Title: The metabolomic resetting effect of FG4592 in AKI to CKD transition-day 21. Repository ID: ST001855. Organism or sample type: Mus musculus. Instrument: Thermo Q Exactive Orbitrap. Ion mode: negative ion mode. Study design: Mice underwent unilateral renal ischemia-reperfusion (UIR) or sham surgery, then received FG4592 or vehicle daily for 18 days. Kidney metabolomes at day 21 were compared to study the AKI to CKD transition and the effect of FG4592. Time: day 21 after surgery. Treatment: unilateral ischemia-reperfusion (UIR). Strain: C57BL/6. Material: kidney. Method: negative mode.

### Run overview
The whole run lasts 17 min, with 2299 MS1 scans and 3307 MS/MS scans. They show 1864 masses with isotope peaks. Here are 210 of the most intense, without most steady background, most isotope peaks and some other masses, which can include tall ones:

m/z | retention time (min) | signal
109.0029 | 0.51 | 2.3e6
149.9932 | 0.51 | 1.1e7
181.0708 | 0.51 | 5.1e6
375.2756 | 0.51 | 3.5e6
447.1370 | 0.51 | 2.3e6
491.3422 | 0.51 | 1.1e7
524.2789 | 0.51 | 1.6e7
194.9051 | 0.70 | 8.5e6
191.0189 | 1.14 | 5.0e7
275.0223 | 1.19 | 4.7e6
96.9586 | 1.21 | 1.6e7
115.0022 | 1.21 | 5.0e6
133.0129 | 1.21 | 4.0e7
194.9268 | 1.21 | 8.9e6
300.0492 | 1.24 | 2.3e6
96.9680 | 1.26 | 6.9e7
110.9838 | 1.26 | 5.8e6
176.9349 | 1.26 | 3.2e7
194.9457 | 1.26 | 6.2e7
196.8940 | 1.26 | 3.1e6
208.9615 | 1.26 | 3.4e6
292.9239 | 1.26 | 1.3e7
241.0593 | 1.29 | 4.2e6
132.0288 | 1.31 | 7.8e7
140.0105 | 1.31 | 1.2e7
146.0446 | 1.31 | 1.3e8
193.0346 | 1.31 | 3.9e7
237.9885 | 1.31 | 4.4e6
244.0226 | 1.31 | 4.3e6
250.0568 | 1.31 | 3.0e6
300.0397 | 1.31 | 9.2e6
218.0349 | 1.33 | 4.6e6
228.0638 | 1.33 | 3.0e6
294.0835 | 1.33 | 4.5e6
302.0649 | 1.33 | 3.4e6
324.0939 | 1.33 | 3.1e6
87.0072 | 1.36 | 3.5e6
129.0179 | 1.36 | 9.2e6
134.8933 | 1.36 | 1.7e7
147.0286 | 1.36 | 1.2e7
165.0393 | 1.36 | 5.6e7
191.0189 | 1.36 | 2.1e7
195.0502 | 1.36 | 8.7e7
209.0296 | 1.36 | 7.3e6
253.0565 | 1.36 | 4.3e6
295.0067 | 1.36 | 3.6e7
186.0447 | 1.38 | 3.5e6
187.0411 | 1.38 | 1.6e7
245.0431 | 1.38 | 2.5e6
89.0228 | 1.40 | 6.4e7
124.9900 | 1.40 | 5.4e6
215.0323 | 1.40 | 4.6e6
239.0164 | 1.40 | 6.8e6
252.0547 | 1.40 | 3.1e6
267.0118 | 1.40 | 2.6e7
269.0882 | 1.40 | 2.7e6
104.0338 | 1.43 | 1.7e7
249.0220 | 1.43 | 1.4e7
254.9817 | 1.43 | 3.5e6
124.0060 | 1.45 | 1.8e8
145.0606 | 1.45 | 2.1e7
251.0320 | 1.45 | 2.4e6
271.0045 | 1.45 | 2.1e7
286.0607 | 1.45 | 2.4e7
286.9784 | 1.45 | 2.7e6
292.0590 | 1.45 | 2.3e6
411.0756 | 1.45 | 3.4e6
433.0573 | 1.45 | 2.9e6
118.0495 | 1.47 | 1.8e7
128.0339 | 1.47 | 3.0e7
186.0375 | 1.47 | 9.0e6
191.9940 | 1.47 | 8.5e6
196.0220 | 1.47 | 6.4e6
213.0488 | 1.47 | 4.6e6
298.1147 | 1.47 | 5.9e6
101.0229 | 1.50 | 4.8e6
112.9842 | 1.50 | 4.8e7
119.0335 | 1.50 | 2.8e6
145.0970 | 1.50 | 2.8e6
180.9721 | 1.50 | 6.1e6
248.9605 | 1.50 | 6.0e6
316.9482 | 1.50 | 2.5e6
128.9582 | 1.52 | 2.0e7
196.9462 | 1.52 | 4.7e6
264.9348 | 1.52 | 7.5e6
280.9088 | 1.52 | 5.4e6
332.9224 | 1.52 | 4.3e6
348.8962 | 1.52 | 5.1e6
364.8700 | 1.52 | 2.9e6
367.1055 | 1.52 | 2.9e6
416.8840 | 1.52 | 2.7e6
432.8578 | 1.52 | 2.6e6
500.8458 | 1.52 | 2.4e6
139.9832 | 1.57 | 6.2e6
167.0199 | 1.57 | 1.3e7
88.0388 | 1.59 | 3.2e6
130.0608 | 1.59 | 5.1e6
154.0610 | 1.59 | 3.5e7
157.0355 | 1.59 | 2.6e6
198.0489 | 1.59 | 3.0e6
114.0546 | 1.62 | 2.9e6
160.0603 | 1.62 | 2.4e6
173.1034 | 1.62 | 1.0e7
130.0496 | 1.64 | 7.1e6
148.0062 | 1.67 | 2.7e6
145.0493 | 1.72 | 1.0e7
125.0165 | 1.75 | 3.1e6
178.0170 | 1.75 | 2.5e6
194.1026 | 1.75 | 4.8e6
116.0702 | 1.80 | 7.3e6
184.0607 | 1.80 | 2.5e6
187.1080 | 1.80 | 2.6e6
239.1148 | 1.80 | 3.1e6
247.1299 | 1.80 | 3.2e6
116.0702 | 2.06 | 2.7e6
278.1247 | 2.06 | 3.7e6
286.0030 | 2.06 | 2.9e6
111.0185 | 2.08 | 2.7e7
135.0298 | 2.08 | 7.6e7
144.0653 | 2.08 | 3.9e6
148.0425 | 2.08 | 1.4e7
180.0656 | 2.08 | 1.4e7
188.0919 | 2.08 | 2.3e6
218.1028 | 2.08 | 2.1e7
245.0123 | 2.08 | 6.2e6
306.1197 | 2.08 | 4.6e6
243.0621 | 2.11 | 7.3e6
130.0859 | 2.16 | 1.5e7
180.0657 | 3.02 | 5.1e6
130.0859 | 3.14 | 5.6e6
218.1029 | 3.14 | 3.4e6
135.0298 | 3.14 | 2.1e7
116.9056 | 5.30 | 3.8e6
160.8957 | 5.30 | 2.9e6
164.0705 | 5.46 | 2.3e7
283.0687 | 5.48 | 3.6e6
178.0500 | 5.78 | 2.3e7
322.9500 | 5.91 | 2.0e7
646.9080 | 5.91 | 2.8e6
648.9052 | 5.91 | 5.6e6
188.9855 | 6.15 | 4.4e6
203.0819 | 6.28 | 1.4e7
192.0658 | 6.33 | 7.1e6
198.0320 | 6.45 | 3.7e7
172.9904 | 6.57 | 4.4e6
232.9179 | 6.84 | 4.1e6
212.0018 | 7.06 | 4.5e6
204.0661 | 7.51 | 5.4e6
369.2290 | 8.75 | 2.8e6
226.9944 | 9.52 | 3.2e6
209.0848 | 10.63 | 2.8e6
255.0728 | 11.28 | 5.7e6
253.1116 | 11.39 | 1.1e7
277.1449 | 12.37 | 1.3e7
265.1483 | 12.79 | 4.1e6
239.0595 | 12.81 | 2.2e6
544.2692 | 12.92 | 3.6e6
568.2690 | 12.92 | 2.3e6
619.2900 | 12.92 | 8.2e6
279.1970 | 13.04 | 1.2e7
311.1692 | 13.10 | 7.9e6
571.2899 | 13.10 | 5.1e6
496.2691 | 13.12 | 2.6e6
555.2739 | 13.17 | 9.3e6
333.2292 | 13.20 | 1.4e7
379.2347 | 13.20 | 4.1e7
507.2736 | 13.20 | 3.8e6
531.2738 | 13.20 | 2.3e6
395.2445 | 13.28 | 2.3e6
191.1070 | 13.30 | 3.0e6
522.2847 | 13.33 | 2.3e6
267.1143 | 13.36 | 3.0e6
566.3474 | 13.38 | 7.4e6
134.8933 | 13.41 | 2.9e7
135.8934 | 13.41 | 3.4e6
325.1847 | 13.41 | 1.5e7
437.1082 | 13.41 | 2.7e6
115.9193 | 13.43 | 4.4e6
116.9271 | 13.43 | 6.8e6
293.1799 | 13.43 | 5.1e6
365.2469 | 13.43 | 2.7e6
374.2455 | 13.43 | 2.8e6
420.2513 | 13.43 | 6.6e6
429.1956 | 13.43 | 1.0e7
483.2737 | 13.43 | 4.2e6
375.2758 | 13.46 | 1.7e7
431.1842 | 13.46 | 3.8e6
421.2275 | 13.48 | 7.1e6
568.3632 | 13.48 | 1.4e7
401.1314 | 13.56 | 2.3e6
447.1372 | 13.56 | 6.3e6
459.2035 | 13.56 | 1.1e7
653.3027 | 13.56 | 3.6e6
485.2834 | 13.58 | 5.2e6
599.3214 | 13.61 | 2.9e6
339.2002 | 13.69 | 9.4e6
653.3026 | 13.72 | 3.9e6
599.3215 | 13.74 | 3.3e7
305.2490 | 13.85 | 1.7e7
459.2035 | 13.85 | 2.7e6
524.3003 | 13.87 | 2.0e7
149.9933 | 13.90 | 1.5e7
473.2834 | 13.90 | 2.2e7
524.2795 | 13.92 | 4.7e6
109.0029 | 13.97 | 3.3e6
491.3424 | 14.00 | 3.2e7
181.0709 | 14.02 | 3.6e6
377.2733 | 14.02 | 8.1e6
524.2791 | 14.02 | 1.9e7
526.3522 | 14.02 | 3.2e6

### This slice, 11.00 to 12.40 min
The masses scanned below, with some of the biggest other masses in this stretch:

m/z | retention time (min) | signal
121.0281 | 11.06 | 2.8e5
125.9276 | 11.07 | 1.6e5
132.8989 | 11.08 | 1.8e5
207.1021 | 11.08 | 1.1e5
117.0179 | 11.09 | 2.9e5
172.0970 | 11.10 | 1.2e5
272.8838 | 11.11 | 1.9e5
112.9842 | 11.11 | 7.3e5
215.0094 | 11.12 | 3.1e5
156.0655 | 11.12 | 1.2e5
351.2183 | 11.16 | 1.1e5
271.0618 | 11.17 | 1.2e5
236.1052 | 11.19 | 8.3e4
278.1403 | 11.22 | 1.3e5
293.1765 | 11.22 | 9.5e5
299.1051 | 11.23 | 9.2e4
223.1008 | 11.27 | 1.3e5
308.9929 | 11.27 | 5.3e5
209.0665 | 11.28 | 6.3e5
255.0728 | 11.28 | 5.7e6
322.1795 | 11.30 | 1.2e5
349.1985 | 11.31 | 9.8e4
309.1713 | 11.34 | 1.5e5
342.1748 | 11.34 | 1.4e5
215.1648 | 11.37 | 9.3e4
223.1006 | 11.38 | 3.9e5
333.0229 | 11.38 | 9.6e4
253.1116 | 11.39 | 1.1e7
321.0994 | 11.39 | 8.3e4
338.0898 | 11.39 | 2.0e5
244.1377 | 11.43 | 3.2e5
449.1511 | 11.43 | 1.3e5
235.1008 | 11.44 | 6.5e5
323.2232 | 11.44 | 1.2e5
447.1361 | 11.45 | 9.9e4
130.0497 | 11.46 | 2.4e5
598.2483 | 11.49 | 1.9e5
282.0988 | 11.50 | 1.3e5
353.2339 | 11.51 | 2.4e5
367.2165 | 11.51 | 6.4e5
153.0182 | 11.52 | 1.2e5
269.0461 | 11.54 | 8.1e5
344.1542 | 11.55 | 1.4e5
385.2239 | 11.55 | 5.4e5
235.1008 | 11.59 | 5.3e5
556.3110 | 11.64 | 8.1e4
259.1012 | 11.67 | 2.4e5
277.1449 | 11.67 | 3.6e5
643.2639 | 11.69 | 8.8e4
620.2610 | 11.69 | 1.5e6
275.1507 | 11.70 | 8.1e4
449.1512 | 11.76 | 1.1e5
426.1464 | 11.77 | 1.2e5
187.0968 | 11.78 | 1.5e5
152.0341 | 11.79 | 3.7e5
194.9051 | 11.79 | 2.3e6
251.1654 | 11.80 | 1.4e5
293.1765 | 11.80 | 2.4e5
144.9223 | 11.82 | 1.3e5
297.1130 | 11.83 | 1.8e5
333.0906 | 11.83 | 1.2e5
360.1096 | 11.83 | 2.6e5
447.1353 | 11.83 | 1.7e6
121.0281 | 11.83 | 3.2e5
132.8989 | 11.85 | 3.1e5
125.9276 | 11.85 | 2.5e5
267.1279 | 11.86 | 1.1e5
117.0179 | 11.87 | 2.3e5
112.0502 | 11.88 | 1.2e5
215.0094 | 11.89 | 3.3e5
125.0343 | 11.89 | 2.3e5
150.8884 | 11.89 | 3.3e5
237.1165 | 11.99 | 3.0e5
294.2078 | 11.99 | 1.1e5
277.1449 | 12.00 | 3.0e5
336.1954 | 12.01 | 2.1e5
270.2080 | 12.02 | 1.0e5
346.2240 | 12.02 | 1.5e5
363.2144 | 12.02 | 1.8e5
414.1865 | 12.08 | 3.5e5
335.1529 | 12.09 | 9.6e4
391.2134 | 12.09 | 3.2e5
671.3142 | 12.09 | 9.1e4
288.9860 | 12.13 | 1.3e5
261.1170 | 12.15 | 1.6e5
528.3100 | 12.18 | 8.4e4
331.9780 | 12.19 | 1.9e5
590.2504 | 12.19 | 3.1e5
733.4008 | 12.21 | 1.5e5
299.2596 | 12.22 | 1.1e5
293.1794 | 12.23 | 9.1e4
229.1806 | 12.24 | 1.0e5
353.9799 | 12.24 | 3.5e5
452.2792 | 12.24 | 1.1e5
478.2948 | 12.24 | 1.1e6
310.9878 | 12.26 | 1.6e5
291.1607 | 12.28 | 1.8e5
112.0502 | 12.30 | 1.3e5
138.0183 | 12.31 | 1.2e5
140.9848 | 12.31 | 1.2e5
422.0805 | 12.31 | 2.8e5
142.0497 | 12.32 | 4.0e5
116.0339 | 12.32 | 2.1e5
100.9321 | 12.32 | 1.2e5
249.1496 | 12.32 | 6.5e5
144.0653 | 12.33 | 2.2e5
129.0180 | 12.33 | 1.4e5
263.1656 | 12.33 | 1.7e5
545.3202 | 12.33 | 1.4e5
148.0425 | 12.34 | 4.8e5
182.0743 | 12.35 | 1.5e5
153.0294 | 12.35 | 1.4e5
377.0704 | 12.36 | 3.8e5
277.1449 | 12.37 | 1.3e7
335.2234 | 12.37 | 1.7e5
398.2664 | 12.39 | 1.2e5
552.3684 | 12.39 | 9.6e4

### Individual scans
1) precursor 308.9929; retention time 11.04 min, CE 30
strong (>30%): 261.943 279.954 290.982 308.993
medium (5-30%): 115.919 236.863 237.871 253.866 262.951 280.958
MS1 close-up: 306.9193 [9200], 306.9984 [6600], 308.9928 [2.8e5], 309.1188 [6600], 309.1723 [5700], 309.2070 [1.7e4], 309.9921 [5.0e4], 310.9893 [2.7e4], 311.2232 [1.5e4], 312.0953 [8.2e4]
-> Reads as inorganic or metal-containing ion.

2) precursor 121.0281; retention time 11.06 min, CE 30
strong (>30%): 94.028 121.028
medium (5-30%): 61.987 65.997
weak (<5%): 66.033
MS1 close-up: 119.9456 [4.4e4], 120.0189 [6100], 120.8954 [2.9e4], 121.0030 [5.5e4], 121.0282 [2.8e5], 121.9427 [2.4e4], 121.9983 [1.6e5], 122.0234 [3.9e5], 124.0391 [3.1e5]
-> Ion formula probably C7H5O2-.

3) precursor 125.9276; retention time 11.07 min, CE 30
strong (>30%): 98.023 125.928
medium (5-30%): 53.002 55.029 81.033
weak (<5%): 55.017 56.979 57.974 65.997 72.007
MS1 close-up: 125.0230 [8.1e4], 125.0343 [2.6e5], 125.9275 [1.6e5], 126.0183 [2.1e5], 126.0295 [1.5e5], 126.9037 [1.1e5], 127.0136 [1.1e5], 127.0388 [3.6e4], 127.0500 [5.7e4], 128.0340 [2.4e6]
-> No formula scored well. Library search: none. The spectrum may be mixed.

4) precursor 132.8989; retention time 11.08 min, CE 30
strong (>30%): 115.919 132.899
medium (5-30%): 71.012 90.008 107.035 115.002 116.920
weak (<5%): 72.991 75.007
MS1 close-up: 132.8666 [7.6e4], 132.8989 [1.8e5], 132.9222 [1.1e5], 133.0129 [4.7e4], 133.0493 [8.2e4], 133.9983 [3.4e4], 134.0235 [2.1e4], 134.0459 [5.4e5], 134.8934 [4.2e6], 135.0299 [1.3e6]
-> No formula scored well. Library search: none. The spectrum may be mixed.

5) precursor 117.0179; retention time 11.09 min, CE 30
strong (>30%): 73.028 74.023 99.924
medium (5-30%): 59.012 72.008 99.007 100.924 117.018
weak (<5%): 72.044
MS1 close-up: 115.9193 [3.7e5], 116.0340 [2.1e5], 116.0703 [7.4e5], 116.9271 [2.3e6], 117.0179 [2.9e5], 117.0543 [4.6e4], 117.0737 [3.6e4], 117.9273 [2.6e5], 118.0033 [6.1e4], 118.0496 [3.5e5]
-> Composition C4H5O4-; not identified further. A better scan would help confirm this. The spectrum may be mixed.

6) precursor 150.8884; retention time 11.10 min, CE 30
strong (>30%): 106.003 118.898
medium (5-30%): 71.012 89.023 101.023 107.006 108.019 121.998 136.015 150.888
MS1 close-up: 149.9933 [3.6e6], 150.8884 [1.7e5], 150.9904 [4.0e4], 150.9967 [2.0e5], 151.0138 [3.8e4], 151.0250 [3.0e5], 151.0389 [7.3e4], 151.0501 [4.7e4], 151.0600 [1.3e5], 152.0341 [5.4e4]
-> No formula scored well. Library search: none. The spectrum may be mixed.

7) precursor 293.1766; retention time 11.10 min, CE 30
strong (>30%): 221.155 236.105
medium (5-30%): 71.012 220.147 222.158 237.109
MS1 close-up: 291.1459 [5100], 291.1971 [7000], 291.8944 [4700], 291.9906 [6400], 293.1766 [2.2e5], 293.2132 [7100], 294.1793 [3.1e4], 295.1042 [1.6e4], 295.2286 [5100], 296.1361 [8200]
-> Composition C17H25O4-; not identified further. A better scan would help confirm this.

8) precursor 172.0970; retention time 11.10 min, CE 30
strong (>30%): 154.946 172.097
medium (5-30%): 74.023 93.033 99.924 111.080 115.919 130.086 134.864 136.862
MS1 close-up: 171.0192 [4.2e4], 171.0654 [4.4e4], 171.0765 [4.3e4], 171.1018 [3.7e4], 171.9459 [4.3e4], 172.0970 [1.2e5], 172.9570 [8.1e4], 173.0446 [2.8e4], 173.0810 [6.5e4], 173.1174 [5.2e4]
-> Ion C8H14NO3-, likely [M-H]- of C8H15NO3; structure open. Much of the strong signal is not assigned to this ion.

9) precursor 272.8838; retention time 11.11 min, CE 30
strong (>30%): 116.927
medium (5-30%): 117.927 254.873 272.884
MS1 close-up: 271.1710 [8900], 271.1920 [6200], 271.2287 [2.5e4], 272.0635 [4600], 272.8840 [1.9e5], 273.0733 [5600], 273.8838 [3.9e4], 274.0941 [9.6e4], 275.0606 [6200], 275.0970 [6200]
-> Reads as inorganic or metal-containing ion.

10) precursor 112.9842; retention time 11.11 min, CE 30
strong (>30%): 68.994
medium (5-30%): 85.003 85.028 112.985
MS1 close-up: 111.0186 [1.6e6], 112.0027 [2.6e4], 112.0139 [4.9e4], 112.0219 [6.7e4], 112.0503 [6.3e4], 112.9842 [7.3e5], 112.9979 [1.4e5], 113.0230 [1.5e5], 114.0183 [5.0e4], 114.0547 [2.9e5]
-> Likely Trifluoroacetic acid, O=C(O)C(F)(F)F (C2HF3O2, [M-H]-). Class: Carboxylic acids and derivatives.
Structure candidates for C2HF3O2 [M-H]-, most likely first: 0.81 Trifluoroacetic acid, O=C(O)C(F)(F)F; 0.19 other
Annotated peaks: 68.994 CF3-; 112.985 C2F3O2- precursor

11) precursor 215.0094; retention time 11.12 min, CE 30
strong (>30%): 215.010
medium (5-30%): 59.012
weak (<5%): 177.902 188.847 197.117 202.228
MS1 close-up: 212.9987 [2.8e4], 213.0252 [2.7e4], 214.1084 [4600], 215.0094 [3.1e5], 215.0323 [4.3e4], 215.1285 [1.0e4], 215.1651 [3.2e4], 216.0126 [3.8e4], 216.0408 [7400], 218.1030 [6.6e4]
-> Reads as inorganic or metal-containing ion. A better scan would help confirm this.

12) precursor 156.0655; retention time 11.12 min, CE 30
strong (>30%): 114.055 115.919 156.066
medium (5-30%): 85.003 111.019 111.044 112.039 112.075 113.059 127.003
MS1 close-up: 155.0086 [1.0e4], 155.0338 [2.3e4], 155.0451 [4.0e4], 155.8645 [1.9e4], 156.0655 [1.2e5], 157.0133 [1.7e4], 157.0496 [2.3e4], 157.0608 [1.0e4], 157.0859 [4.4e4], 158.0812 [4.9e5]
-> Ion formula probably C7H10NO3-.
Annotated peaks: 111.044 C6H7O2-; 112.039 C5H6NO2-; 112.075 C6H10NO-; 113.059 C6H9O2-; 114.055 C5H8NO2-; 156.066 C7H10NO3- precursor

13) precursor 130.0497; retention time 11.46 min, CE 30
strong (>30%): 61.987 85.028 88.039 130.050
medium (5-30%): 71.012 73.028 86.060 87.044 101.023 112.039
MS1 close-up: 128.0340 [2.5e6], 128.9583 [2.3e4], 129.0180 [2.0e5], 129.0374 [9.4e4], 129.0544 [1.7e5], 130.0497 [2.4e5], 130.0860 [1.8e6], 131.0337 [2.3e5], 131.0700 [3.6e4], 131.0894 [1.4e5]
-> Composition C5H8NO3-; not identified further.
Annotated peaks: 71.012 C3H3O2-; 73.028 C3H5O2-; 85.028 C4H5O2-; 86.060 C4H8NO-; 87.044 C4H7O2-; 88.039 C3H6NO2-; 101.023 C4H5O3-; 112.039 C5H6NO2-; 130.050 C5H8NO3- precursor

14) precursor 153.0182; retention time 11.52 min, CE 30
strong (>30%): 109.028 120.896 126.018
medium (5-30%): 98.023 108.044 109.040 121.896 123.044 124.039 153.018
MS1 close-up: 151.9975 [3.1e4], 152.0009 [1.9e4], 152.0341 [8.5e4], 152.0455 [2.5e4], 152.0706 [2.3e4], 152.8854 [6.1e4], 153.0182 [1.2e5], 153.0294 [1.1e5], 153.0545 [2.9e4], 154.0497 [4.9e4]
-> Ion C7H5O4-, likely [M-H]- of C7H6O4; structure open. Much of the strong signal is not assigned to this ion. The spectrum may be mixed.

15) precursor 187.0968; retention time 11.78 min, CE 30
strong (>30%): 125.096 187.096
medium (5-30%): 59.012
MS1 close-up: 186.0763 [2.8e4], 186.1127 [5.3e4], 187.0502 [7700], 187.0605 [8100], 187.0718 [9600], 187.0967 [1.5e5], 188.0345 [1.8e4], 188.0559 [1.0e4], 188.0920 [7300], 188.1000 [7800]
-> [M-H]- of C9H16O4; best candidate, uncertain: Azelaic acid, O=C(O)CCCCCCCC(=O)O.
Structure candidates for C9H16O4 [M-H]-, most likely first: 0.54 Azelaic acid, O=C(O)CCCCCCCC(=O)O; 0.06 3-ethylheptanedioic acid, CCC(CCCC(=O)O)CC(=O)O; 0.05 3,4-dimethylheptanedioic acid, CC(CCC(=O)O)C(C)CC(=O)O; 0.35 other
Annotated peaks: 59.012 C2H3O2-; 125.096 C8H13O-; 187.096 C9H15O4- precursor

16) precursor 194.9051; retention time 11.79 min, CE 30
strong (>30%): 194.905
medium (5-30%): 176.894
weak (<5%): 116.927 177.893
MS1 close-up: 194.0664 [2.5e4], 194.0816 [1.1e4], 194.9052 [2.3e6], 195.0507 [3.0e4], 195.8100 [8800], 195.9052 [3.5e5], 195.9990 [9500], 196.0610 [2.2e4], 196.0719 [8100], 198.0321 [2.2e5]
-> Reads as inorganic or metal-containing ion.

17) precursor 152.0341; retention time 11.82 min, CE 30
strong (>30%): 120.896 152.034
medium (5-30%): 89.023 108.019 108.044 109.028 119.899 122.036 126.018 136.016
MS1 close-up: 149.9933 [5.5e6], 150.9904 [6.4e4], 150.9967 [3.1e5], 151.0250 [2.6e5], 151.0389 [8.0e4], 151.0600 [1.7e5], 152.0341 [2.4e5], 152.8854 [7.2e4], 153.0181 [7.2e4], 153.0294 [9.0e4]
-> Ion formula probably C7H6NO3-.

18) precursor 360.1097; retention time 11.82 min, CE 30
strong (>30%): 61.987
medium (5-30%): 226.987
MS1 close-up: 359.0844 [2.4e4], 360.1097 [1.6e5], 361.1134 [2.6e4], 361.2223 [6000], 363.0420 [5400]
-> Candidate ion formulas, none certain: C15H22NO7S- 0.12. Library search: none.

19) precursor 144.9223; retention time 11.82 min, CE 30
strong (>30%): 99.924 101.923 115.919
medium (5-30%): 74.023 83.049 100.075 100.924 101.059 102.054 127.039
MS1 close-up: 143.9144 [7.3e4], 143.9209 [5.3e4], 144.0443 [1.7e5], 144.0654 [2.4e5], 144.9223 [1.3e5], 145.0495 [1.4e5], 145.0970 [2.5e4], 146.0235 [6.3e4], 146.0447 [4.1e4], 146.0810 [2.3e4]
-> Probably not a sample metabolite as such: iron adduct ion, FeC2HO4-. The spectrum may be mixed.

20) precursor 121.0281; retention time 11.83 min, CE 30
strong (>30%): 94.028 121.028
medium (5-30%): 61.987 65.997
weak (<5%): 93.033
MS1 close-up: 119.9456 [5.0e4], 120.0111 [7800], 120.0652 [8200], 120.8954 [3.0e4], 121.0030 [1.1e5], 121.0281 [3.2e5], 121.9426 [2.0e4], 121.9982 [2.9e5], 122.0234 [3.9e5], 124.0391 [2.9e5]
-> Ion formula probably C7H5O2-.

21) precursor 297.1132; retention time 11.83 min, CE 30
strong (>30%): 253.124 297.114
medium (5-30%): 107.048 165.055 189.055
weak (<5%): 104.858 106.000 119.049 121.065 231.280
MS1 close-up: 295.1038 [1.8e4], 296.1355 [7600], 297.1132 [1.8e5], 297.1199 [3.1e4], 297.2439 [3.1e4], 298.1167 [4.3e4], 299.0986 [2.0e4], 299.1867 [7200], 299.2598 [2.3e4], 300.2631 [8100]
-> [M-H]-, C18H18O4, O=C1OCC(Cc2cccc(O)c2)C1Cc1cccc(O)c1, Enterolactone [level 2].
Annotated peaks: 107.048 C7H7O-; 119.049 C8H7O-; 165.055 C9H9O3-; 189.055 C11H9O3-

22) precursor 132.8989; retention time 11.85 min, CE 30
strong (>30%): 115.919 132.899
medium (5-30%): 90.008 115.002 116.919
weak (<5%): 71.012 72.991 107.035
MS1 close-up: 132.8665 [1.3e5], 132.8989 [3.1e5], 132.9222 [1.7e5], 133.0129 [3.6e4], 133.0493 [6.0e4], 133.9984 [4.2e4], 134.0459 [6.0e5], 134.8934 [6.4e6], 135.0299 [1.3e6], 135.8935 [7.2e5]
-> No formula scored well. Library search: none. The spectrum may be mixed.

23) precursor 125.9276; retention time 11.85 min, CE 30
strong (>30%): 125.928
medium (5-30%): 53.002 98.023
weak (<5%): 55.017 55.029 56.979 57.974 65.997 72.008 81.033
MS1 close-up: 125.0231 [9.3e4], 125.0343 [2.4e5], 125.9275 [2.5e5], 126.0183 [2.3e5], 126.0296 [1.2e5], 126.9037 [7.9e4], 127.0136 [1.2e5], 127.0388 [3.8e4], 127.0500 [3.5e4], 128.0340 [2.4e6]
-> No formula scored well. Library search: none. The spectrum may be mixed.

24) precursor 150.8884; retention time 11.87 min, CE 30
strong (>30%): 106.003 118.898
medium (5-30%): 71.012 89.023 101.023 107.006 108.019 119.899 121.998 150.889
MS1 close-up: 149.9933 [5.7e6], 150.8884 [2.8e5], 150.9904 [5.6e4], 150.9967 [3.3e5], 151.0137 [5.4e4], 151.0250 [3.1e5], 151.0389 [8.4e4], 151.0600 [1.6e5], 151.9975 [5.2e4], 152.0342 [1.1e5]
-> No formula scored well. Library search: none. The spectrum may be mixed.

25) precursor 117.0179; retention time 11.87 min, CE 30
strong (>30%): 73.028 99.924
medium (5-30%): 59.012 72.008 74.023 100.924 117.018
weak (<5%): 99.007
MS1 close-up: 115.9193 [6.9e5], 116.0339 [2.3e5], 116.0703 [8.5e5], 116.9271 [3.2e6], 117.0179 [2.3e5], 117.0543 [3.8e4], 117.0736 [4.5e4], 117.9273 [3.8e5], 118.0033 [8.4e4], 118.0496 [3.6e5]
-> [M-H]- of C4H6O4; best candidate, uncertain: Succinic acid, O=C(O)CCC(=O)O. The spectrum may be mixed.

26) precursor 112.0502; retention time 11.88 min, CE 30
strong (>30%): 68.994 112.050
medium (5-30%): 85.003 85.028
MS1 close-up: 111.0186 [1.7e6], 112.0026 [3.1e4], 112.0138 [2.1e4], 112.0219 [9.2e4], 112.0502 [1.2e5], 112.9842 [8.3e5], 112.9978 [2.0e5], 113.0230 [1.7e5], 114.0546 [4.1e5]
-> Ion formula probably C4H6N3O-. The spectrum may be mixed.

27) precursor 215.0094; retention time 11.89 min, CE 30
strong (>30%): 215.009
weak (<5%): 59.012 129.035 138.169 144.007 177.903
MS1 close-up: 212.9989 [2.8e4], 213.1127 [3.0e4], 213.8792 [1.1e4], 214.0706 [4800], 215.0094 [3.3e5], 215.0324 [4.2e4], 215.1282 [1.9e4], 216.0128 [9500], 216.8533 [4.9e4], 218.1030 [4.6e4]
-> Reads as inorganic or metal-containing ion. A better scan would help confirm this.

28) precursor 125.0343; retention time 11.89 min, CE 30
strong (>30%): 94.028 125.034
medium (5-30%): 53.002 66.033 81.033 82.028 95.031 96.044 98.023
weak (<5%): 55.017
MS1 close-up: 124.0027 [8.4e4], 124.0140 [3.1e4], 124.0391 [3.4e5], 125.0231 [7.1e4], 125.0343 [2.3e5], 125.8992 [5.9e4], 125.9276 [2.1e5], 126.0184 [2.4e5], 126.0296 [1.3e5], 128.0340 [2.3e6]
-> Ion C5H5N2O2-, likely [M-H]- of C5H6N2O2; structure open.

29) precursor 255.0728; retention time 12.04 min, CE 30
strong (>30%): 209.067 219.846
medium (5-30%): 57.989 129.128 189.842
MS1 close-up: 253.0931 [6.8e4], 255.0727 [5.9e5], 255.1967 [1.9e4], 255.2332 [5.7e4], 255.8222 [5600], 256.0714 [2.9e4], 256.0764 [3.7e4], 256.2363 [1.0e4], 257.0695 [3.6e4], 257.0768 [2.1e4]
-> Mass differences fit CH2O2 to 209.067. No formula scored well. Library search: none.

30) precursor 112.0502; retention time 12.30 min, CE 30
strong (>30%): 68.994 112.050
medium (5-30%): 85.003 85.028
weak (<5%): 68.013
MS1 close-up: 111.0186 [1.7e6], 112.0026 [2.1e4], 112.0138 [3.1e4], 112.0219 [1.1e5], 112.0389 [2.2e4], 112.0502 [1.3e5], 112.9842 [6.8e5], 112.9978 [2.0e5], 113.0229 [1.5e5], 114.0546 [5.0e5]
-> Ion formula probably C4H6N3O-. The spectrum may be mixed.

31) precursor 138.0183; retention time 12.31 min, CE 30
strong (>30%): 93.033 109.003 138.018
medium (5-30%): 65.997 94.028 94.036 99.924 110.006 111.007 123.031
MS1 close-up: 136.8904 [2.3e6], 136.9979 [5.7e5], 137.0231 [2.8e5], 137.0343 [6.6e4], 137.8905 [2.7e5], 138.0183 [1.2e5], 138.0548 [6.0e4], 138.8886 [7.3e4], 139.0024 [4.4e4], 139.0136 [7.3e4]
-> Ion C6H4NO3-, likely [M-H]- of C6H5NO3; structure open. The spectrum may be mixed.

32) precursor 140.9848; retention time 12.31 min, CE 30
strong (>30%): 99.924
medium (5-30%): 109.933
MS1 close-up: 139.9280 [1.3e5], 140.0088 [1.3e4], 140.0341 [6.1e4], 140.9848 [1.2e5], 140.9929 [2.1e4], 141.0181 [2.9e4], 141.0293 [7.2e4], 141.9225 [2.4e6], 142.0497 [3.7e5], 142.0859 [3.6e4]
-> Reads as inorganic or metal-containing ion. The spectrum may be mixed.

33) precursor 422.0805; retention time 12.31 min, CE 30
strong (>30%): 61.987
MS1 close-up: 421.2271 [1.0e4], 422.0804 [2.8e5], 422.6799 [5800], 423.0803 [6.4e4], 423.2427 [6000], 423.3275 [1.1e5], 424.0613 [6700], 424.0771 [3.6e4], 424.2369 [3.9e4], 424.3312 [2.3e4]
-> Reads as inorganic or metal-containing ion. A better scan would help confirm this.

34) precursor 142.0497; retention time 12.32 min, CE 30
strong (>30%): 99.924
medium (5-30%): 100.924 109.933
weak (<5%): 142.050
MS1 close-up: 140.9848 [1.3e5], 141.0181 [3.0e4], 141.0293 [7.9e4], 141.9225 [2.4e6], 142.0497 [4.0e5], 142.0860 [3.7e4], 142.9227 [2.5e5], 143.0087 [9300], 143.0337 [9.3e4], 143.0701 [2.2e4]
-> Reads as inorganic or metal-containing ion. The spectrum may be mixed.

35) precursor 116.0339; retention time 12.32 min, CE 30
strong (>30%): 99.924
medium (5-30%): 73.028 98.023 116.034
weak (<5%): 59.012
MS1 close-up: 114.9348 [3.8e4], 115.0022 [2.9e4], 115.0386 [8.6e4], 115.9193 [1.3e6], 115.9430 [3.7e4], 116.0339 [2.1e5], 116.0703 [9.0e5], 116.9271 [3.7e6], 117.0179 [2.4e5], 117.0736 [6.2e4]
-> Ion C4H6NO3-, likely [M-H]- of C4H7NO3; structure open. The spectrum may be mixed.

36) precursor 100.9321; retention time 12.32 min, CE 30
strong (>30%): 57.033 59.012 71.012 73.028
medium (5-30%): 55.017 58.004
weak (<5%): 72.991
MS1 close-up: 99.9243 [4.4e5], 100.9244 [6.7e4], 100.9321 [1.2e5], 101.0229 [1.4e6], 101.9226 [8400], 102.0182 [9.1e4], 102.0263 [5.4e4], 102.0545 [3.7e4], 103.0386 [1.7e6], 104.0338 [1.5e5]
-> No formula scored well. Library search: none. The spectrum may be mixed.

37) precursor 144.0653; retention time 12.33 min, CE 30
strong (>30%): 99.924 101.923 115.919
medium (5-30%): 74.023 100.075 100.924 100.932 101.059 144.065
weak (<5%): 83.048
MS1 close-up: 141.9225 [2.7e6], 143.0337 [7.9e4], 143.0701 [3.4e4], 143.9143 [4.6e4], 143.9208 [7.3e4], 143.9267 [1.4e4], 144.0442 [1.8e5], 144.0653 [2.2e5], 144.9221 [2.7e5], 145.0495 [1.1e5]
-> Ion C6H10NO3-, likely [M-H]- of C6H11NO3; structure open. Much of the strong signal is not assigned to this ion. The spectrum may be mixed.

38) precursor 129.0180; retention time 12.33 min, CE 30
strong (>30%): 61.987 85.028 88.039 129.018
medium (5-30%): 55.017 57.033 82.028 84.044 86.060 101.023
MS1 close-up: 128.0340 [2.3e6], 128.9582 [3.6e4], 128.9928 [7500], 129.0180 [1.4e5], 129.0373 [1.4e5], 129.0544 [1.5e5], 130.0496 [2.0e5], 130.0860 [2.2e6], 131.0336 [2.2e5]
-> Ion formula probably C5H5O4-. May be an in-source fragment. The spectrum may be mixed.

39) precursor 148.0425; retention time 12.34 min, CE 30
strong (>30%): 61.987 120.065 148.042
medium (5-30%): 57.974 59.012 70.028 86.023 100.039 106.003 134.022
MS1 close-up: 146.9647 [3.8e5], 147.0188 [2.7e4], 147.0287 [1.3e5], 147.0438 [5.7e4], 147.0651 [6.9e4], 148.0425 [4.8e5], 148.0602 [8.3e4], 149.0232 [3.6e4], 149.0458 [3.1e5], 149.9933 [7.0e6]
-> Mass differences fit CH4S to 100.039. Small ions: 86.023 C3H4NO2-, 70.028 C3H4NO-, 59.012 C2H3O2-. No formula scored well. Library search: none.

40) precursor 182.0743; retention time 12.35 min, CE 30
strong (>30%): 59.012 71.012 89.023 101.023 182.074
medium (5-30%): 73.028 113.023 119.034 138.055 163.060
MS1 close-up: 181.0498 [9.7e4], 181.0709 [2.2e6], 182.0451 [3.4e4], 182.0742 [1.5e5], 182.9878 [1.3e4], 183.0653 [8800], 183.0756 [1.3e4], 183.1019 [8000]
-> [M-H]- of C6H14O6; probably Mannitol, OCC(O)C(O)C(O)C(O)CO or a near isomer. Class: Organooxygen compounds. The selected precursor is its M+1 isotope peak.

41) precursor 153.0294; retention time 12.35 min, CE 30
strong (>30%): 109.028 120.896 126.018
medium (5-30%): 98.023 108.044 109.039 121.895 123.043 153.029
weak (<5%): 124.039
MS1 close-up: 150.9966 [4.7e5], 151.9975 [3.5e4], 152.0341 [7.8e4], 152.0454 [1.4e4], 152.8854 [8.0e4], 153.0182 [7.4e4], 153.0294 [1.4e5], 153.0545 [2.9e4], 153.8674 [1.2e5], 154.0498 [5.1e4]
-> Mass differences fit HCN to 126.018. Small ions: 126.018 C5H4NO3-. No formula scored well. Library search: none. The spectrum may be mixed.

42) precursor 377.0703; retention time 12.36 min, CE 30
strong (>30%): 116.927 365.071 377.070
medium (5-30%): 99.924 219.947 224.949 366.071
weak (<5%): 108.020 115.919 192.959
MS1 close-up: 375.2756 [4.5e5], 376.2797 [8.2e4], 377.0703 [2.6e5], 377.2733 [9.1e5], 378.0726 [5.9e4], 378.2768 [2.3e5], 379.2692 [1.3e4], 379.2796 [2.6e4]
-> Reads as inorganic or metal-containing ion. The spectrum may be mixed.

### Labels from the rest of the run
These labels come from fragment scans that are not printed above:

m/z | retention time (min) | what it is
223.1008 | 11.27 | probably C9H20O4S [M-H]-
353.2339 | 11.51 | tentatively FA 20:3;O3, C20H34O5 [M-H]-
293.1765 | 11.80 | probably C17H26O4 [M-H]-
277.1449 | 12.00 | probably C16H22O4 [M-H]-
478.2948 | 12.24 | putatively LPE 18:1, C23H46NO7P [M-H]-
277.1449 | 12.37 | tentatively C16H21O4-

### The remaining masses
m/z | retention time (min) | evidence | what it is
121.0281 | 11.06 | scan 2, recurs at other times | tentatively C7H5O2- (perhaps background, or a peak's tail)
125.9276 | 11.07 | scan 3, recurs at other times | no label (perhaps background, or a peak's tail)
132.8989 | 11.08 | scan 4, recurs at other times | no label (perhaps background, or a peak's tail)
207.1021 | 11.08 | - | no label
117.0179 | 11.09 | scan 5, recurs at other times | probably C4H5O4- (the spectrum may be mixed) (perhaps background, or a peak's tail)
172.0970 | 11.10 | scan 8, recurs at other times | probably C8H15NO3 [M-H]- (the spectrum may be mixed) (perhaps background, or a peak's tail)
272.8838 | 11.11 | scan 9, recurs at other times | probably an inorganic or metal-containing ion (perhaps background, or a peak's tail)
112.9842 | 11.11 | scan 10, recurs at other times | likely Trifluoroacetic acid, C2HF3O2 [M-H]-, usually a lab contaminant (perhaps background, or a peak's tail)
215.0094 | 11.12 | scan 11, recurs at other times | probably an inorganic or metal-containing ion (perhaps background, or a peak's tail)
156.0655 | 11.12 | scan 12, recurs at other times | tentatively C7H10NO3- (perhaps background, or a peak's tail)
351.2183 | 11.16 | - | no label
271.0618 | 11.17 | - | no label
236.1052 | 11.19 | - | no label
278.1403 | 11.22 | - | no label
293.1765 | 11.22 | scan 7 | probably C17H25O4-
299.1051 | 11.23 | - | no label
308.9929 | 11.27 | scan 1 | probably an inorganic or metal-containing ion
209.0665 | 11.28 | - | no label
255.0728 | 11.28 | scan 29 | no label
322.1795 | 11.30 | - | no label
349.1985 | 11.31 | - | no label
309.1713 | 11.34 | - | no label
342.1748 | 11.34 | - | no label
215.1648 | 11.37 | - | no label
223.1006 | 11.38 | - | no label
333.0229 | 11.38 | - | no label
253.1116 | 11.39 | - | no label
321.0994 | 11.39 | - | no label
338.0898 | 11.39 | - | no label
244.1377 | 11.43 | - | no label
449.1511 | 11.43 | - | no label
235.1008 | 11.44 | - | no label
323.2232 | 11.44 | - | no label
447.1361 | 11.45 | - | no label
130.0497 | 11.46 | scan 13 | C5H8NO3-
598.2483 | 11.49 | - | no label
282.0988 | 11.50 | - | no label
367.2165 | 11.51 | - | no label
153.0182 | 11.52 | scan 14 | probably C7H6O4 [M-H]- (the spectrum may be mixed)
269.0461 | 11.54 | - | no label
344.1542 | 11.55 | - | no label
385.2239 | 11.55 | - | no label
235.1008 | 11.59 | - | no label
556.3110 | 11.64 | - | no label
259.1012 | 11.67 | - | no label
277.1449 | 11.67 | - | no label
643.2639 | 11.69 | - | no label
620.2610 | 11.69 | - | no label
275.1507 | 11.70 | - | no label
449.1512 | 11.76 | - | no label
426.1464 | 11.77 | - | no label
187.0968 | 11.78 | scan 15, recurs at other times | tentatively Azelaic acid, C9H16O4 [M-H]- (perhaps background, or a peak's tail)
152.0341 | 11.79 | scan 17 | tentatively C7H6NO3-
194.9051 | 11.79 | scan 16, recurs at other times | probably an inorganic or metal-containing ion (perhaps background, or a peak's tail)
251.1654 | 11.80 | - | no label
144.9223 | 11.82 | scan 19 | probably an iron adduct ion
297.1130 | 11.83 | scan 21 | putatively Enterolactone, C18H18O4 [M-H]-
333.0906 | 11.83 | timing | probably [M+Cl]- of the molecule that gives 297.1130 (putatively Enterolactone)
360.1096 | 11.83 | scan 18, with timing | probably [M+NO3]- of the molecule that gives 297.1130 (putatively Enterolactone)
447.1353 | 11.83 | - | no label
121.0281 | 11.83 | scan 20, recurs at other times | tentatively C7H5O2- (perhaps background, or a peak's tail)
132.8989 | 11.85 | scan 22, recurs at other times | no label (perhaps background, or a peak's tail)
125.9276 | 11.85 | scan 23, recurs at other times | no label (perhaps background, or a peak's tail)
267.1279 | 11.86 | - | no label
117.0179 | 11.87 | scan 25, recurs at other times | tentatively Succinic acid, C4H6O4 [M-H]- (the spectrum may be mixed) (perhaps background, or a peak's tail)
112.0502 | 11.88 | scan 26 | tentatively C4H6N3O- (the spectrum may be mixed)
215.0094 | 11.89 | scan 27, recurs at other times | probably an inorganic or metal-containing ion (perhaps background, or a peak's tail)
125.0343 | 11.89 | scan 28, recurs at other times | probably C5H6N2O2 [M-H]- (perhaps background, or a peak's tail)
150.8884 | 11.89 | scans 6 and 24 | no label
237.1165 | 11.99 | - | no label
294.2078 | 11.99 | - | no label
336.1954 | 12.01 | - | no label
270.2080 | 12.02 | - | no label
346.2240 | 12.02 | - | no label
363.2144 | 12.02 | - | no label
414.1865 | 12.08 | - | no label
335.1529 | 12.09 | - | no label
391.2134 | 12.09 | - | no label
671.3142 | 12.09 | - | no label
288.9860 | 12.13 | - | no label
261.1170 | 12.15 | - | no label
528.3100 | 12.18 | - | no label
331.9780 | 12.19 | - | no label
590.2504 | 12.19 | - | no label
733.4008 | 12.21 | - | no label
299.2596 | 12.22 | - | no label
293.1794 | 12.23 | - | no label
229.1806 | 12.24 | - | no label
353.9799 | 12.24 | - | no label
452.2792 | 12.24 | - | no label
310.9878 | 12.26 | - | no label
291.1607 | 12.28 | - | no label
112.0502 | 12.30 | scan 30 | tentatively C4H6N3O- (the spectrum may be mixed)
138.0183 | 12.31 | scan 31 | probably C6H5NO3 [M-H]- (the spectrum may be mixed)
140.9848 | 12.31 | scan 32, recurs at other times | probably an inorganic or metal-containing ion (perhaps background, or a peak's tail)
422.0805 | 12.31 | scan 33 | probably an inorganic or metal-containing ion
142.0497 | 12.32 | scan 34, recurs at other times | probably an inorganic or metal-containing ion (perhaps background, or a peak's tail)
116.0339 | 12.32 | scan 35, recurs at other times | probably C4H7NO3 [M-H]- (the spectrum may be mixed) (perhaps background, or a peak's tail)
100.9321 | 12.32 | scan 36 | no label
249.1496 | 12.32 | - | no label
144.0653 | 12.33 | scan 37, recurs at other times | probably C6H11NO3 [M-H]- (the spectrum may be mixed) (perhaps background, or a peak's tail)
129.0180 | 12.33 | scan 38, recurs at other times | tentatively C5H5O4- (the spectrum may be mixed) (perhaps background, or a peak's tail)
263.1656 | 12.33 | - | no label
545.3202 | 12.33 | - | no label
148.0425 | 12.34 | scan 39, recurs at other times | no label (perhaps background, or a peak's tail)
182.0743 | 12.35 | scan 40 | perhaps an isotope peak of C6H13O6-
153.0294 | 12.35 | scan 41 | no label
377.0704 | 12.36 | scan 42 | probably an inorganic or metal-containing ion
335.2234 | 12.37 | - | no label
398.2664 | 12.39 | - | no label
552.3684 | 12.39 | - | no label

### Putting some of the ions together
- At 11.83 min, 3 masses probably come from one molecule, putatively Enterolactone (C18H18O4): 297.1130 [M-H]-, 333.0906 [M+Cl]- and 360.1096 [M+NO3]-.